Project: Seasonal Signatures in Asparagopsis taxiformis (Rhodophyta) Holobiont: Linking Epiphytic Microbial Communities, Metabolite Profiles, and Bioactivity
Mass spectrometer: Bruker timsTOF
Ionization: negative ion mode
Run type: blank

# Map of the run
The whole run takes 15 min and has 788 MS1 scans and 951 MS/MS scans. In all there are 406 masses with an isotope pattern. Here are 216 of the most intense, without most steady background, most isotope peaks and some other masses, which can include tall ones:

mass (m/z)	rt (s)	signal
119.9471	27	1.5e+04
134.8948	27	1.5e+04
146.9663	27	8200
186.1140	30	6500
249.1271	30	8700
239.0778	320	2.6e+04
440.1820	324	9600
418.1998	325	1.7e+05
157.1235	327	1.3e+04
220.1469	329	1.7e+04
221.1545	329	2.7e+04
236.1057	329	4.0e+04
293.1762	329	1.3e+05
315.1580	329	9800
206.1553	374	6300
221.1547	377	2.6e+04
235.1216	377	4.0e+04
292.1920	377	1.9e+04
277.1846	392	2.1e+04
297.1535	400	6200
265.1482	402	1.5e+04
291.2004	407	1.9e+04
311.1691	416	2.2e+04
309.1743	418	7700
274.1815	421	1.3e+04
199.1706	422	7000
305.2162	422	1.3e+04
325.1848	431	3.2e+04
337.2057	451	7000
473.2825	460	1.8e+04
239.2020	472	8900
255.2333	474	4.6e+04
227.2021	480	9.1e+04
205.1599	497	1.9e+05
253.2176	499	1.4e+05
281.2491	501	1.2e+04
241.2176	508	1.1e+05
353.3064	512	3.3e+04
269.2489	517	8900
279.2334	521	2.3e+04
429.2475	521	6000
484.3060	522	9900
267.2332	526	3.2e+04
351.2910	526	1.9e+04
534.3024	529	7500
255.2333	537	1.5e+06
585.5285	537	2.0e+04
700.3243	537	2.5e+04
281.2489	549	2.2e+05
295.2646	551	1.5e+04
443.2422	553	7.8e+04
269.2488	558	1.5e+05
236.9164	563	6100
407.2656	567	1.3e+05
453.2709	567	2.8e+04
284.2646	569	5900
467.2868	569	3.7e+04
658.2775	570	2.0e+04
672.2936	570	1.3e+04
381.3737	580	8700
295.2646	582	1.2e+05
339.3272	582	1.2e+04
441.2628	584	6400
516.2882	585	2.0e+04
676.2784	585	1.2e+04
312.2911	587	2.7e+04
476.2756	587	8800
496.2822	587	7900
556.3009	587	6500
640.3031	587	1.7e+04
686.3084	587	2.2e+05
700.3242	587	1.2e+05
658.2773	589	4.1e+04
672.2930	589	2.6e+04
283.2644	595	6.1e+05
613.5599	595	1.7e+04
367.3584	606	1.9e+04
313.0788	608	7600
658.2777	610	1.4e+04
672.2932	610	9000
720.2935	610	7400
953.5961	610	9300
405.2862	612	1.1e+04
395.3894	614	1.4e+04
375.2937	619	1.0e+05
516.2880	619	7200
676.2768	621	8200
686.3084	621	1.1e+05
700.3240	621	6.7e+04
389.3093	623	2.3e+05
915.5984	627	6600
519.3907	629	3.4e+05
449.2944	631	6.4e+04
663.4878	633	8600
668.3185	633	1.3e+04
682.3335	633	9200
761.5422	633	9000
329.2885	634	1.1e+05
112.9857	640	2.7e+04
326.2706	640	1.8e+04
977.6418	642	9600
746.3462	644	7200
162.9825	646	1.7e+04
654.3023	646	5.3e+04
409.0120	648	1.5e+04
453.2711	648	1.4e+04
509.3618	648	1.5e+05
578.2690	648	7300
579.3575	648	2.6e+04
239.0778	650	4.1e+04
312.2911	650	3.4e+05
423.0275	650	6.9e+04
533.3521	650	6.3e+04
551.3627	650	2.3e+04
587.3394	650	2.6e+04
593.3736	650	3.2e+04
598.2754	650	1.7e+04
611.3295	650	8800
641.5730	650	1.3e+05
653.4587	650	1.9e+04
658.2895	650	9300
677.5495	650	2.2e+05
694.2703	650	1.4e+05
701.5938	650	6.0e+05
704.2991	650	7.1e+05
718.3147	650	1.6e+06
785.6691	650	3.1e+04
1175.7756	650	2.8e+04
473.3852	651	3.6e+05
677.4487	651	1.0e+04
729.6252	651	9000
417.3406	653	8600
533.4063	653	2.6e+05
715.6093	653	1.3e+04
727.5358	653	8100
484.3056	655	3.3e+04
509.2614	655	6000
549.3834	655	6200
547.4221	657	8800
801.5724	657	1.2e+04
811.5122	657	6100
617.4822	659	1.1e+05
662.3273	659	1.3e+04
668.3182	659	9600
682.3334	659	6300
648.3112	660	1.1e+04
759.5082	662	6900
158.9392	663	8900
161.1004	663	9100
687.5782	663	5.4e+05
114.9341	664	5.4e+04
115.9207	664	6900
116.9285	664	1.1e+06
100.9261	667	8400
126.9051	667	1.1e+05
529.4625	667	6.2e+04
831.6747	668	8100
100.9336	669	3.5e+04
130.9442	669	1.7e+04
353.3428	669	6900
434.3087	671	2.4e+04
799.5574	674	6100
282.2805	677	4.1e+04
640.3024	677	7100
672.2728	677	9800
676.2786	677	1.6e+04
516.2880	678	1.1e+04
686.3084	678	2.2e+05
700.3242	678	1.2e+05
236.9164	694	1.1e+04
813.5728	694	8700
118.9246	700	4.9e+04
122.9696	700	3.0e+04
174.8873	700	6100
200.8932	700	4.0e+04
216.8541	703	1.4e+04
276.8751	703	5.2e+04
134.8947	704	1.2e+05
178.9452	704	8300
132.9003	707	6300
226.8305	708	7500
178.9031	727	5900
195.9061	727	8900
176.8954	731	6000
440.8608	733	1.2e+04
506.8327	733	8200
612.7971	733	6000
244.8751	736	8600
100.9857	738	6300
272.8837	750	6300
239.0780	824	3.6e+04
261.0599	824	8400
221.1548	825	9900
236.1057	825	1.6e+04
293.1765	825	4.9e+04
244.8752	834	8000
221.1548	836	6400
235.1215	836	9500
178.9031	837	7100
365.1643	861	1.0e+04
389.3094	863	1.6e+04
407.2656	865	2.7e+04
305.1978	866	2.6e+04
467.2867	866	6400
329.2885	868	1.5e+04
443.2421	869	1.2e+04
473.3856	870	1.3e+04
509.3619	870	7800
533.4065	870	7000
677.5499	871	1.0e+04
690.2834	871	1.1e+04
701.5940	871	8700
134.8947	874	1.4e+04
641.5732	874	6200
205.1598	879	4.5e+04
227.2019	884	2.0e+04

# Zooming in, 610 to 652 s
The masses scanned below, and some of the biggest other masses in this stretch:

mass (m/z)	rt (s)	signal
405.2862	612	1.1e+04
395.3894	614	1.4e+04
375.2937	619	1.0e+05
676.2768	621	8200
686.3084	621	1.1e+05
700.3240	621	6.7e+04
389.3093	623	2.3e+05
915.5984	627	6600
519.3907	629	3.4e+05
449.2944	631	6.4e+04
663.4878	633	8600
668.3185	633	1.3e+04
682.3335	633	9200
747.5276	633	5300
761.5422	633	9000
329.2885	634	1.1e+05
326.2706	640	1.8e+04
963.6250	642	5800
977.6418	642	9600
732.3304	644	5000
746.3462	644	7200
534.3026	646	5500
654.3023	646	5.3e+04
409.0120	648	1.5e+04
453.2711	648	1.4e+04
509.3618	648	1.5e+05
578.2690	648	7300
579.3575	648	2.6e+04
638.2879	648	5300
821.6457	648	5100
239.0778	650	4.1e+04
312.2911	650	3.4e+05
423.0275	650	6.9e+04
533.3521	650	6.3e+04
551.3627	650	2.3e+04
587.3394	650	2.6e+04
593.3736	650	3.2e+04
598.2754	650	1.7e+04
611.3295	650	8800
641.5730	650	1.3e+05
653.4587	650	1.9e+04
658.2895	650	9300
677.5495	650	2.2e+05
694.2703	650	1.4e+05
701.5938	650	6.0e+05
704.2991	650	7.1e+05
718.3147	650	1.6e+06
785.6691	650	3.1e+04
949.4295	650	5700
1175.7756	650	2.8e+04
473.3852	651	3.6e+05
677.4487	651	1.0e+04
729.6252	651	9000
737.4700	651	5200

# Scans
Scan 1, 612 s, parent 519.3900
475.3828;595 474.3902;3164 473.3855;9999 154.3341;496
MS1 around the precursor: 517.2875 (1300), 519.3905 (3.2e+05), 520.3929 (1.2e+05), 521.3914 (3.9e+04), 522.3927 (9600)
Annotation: Ion formula probably C28H55O8-.

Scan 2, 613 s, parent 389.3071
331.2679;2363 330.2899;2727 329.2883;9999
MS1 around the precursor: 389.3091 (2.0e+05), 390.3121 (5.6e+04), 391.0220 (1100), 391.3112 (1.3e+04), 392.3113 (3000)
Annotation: Ion formula C25H41O3-; adduct and structure open. A better scan would help confirm this. Some main peaks are unassigned, so the spectrum may be mixed.

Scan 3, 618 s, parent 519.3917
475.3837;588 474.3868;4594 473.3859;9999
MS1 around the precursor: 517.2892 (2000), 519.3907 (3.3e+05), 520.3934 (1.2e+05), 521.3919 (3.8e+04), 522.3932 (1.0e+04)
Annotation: Ion formula probably C28H55O8-.

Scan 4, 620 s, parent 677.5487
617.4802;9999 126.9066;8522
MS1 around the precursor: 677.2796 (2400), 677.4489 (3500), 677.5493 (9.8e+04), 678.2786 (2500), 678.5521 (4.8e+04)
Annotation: Reads as inorganic or metal-containing ion. A better scan would help confirm this.

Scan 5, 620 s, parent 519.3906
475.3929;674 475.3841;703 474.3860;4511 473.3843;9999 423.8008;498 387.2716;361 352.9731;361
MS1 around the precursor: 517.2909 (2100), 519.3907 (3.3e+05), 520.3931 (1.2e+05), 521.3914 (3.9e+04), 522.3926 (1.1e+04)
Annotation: Ion formula C28H55O8-; adduct and structure open. A better scan would help confirm this.

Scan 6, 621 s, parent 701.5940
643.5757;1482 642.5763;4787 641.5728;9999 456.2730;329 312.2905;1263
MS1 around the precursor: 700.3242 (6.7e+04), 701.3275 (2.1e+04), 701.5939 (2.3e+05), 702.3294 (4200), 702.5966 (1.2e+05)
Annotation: Ion formula probably C41H81O8-. Another ion of the same compound would help confirm this.

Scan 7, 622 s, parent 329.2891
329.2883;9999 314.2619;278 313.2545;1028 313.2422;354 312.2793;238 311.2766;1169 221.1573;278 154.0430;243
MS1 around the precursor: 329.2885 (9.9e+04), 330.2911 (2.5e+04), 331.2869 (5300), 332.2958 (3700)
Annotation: Ion formula probably C20H41OS-. A better scan would help confirm this.

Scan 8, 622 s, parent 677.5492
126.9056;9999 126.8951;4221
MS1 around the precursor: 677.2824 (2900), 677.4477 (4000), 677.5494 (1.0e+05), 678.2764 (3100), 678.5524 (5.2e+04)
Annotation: Comes out with scan 6, and the two masses fit one molecule, C39H78O6, as [M+CH3COO]- there and [M+Cl]- here. Going by this scan only: Reads as inorganic or metal-containing ion. A better scan would help confirm this.

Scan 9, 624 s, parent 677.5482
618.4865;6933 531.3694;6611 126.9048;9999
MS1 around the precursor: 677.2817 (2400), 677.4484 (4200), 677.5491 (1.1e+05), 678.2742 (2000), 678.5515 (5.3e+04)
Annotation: Comes out with scan 6, and together they fit one molecule, C39H78O6, as [M+CH3COO]- there and [M+Cl]- here. Going by this scan only: Reads as inorganic or metal-containing ion. A better scan would help confirm this.

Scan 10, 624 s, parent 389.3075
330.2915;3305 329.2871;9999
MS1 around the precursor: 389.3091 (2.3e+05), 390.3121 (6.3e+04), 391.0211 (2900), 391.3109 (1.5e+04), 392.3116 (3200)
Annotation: Ion formula C25H41O3-; adduct and structure open. A better scan would help confirm this.

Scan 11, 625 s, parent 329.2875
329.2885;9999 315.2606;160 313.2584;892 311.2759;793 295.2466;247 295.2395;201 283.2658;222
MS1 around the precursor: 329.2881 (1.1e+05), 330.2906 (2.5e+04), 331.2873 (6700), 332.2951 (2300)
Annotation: Ion formula probably C20H41OS-. A better scan would help confirm this.

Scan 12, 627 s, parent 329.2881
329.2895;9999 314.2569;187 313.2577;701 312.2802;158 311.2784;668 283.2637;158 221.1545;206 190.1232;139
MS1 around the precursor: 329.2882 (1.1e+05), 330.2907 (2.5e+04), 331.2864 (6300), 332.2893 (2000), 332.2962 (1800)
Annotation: Ion formula probably C20H41OS-. A better scan would help confirm this.

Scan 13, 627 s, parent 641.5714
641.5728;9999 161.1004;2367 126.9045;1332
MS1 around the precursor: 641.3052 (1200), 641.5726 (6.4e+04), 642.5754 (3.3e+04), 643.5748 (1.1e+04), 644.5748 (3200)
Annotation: Appears at about the same time as scan 6, and the two masses fit one molecule, C39H78O6, as [M+CH3COO]- there and [M-H]- here. So this ion is probably C39H77O6-.

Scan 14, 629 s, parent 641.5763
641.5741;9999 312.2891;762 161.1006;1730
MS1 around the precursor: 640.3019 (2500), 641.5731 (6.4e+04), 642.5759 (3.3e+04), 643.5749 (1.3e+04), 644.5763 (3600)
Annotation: Comes out with scan 6, and together they fit one molecule, C39H78O6, as [M+CH3COO]- there and [M-H]- here. The ion is then C39H77O6-.

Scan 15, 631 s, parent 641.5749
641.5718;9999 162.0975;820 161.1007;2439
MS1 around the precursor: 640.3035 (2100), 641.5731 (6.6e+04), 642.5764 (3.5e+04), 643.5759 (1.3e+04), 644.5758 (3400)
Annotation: Elutes with scan 6, and together they fit one molecule, C39H78O6, as [M+CH3COO]- there and [M-H]- here. So this ion is probably C39H77O6-.

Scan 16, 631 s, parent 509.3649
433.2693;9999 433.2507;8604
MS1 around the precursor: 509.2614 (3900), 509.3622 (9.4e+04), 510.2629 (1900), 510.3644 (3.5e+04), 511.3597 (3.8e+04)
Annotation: Ion formula probably C33H49O4-. A better scan would help confirm this.

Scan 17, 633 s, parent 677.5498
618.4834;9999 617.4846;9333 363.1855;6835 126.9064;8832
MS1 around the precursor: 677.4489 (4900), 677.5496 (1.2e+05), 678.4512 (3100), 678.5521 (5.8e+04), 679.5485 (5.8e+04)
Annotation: Comes out with scan 6, and together they fit one molecule, C39H78O6, as [M+CH3COO]- there and [M+Cl]- here. Without that clue: Reads as inorganic or metal-containing ion. A better scan would help confirm this.

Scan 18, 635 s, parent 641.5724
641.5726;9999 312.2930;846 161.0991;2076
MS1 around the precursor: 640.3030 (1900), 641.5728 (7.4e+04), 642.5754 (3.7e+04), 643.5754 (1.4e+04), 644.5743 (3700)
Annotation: This mass peaks at the same time as that of scan 6, and together they fit one molecule, C39H78O6, as [M+CH3COO]- there and [M-H]- here. So this ion is probably C39H77O6-.

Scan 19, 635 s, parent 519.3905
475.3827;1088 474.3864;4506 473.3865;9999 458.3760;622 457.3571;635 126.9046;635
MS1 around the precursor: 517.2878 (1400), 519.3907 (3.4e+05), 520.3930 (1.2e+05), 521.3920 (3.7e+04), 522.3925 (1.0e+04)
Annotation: Ion formula C28H55O8-; adduct and structure open. A better scan would help confirm this.

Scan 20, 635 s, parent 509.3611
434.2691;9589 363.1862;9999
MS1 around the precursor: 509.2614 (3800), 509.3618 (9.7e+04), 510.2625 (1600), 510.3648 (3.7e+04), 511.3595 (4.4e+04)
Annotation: Ion formula probably C27H54ClO6-. Another ion of the same compound would help confirm this. Some main peaks are unassigned, so the spectrum may be mixed.

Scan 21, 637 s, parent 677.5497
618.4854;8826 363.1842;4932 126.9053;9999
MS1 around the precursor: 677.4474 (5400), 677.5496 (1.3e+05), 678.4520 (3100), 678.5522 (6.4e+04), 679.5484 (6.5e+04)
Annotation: This mass peaks at the same time as that of scan 6, and the two masses fit one molecule, C39H78O6, as [M+CH3COO]- there and [M+Cl]- here. Going by this scan only: Reads as inorganic or metal-containing ion. A better scan would help confirm this.

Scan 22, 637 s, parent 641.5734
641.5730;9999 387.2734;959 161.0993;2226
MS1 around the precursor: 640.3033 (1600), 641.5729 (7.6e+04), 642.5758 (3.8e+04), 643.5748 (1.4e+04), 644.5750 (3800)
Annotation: This mass peaks at the same time as that of scan 6, and the two masses fit one molecule, C39H78O6, as [M+CH3COO]- there and [M-H]- here. So this ion is probably C39H77O6-.

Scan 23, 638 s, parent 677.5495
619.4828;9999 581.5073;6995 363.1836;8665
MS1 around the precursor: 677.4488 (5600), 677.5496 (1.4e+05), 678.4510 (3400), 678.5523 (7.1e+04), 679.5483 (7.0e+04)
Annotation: This mass peaks at the same time as that of scan 6, and the two masses fit one molecule, C39H78O6, as [M+CH3COO]- there and [M+Cl]- here. That would make the ion C39H78ClO6-.

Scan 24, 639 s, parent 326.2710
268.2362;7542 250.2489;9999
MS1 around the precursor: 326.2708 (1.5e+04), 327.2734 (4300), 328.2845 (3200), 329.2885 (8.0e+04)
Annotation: Ion formula probably C19H36NO3-. Another ion of the same compound would help confirm this.

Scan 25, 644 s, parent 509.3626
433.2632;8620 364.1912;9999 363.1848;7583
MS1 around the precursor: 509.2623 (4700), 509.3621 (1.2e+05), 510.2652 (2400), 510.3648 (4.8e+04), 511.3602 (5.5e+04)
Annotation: Ion formula probably C33H49O4-. A better scan would help confirm this. Some main peaks are unassigned, so the spectrum may be mixed.

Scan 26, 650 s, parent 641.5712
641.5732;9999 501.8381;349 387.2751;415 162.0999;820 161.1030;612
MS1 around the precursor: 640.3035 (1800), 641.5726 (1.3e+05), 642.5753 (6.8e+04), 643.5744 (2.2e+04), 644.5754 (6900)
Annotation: This mass peaks at the same time as that of scan 6, and together they fit one molecule, C39H78O6, as [M+CH3COO]- there and [M-H]- here. So this ion is probably C39H77O6-.

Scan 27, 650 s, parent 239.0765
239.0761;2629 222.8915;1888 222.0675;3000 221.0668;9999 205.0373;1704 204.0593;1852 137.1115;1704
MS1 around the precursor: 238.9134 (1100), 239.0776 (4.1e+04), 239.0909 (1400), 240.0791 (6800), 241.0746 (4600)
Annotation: Ion formula C8H15O8-; adduct and structure open. A better scan would help confirm this.

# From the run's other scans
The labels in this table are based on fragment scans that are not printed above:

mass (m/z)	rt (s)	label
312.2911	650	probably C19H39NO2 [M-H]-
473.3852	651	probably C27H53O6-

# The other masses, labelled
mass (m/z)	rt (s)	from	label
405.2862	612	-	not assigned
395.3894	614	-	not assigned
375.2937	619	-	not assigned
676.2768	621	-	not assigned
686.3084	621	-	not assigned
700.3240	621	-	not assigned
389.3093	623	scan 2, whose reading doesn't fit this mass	not assigned
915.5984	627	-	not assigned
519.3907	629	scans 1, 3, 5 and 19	tentatively C28H55O8-
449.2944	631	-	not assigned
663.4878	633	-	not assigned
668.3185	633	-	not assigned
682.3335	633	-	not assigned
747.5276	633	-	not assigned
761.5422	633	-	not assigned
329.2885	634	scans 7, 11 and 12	tentatively C20H41OS-
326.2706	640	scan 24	tentatively C19H36NO3-
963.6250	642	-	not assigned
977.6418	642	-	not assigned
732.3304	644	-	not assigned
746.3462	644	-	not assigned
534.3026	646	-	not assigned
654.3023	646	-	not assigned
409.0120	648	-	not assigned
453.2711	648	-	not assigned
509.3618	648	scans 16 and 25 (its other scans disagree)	tentatively C33H49O4-
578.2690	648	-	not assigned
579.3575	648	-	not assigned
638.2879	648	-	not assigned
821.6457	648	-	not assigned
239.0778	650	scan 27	probably C8H15O8-
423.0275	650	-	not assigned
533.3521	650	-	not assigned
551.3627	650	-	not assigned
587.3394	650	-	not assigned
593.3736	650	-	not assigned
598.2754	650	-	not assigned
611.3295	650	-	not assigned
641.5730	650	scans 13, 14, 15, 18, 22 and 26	tentatively C39H77O6-
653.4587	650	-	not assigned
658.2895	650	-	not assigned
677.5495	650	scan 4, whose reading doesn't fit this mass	not assigned
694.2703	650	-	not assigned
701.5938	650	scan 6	tentatively C41H81O8-
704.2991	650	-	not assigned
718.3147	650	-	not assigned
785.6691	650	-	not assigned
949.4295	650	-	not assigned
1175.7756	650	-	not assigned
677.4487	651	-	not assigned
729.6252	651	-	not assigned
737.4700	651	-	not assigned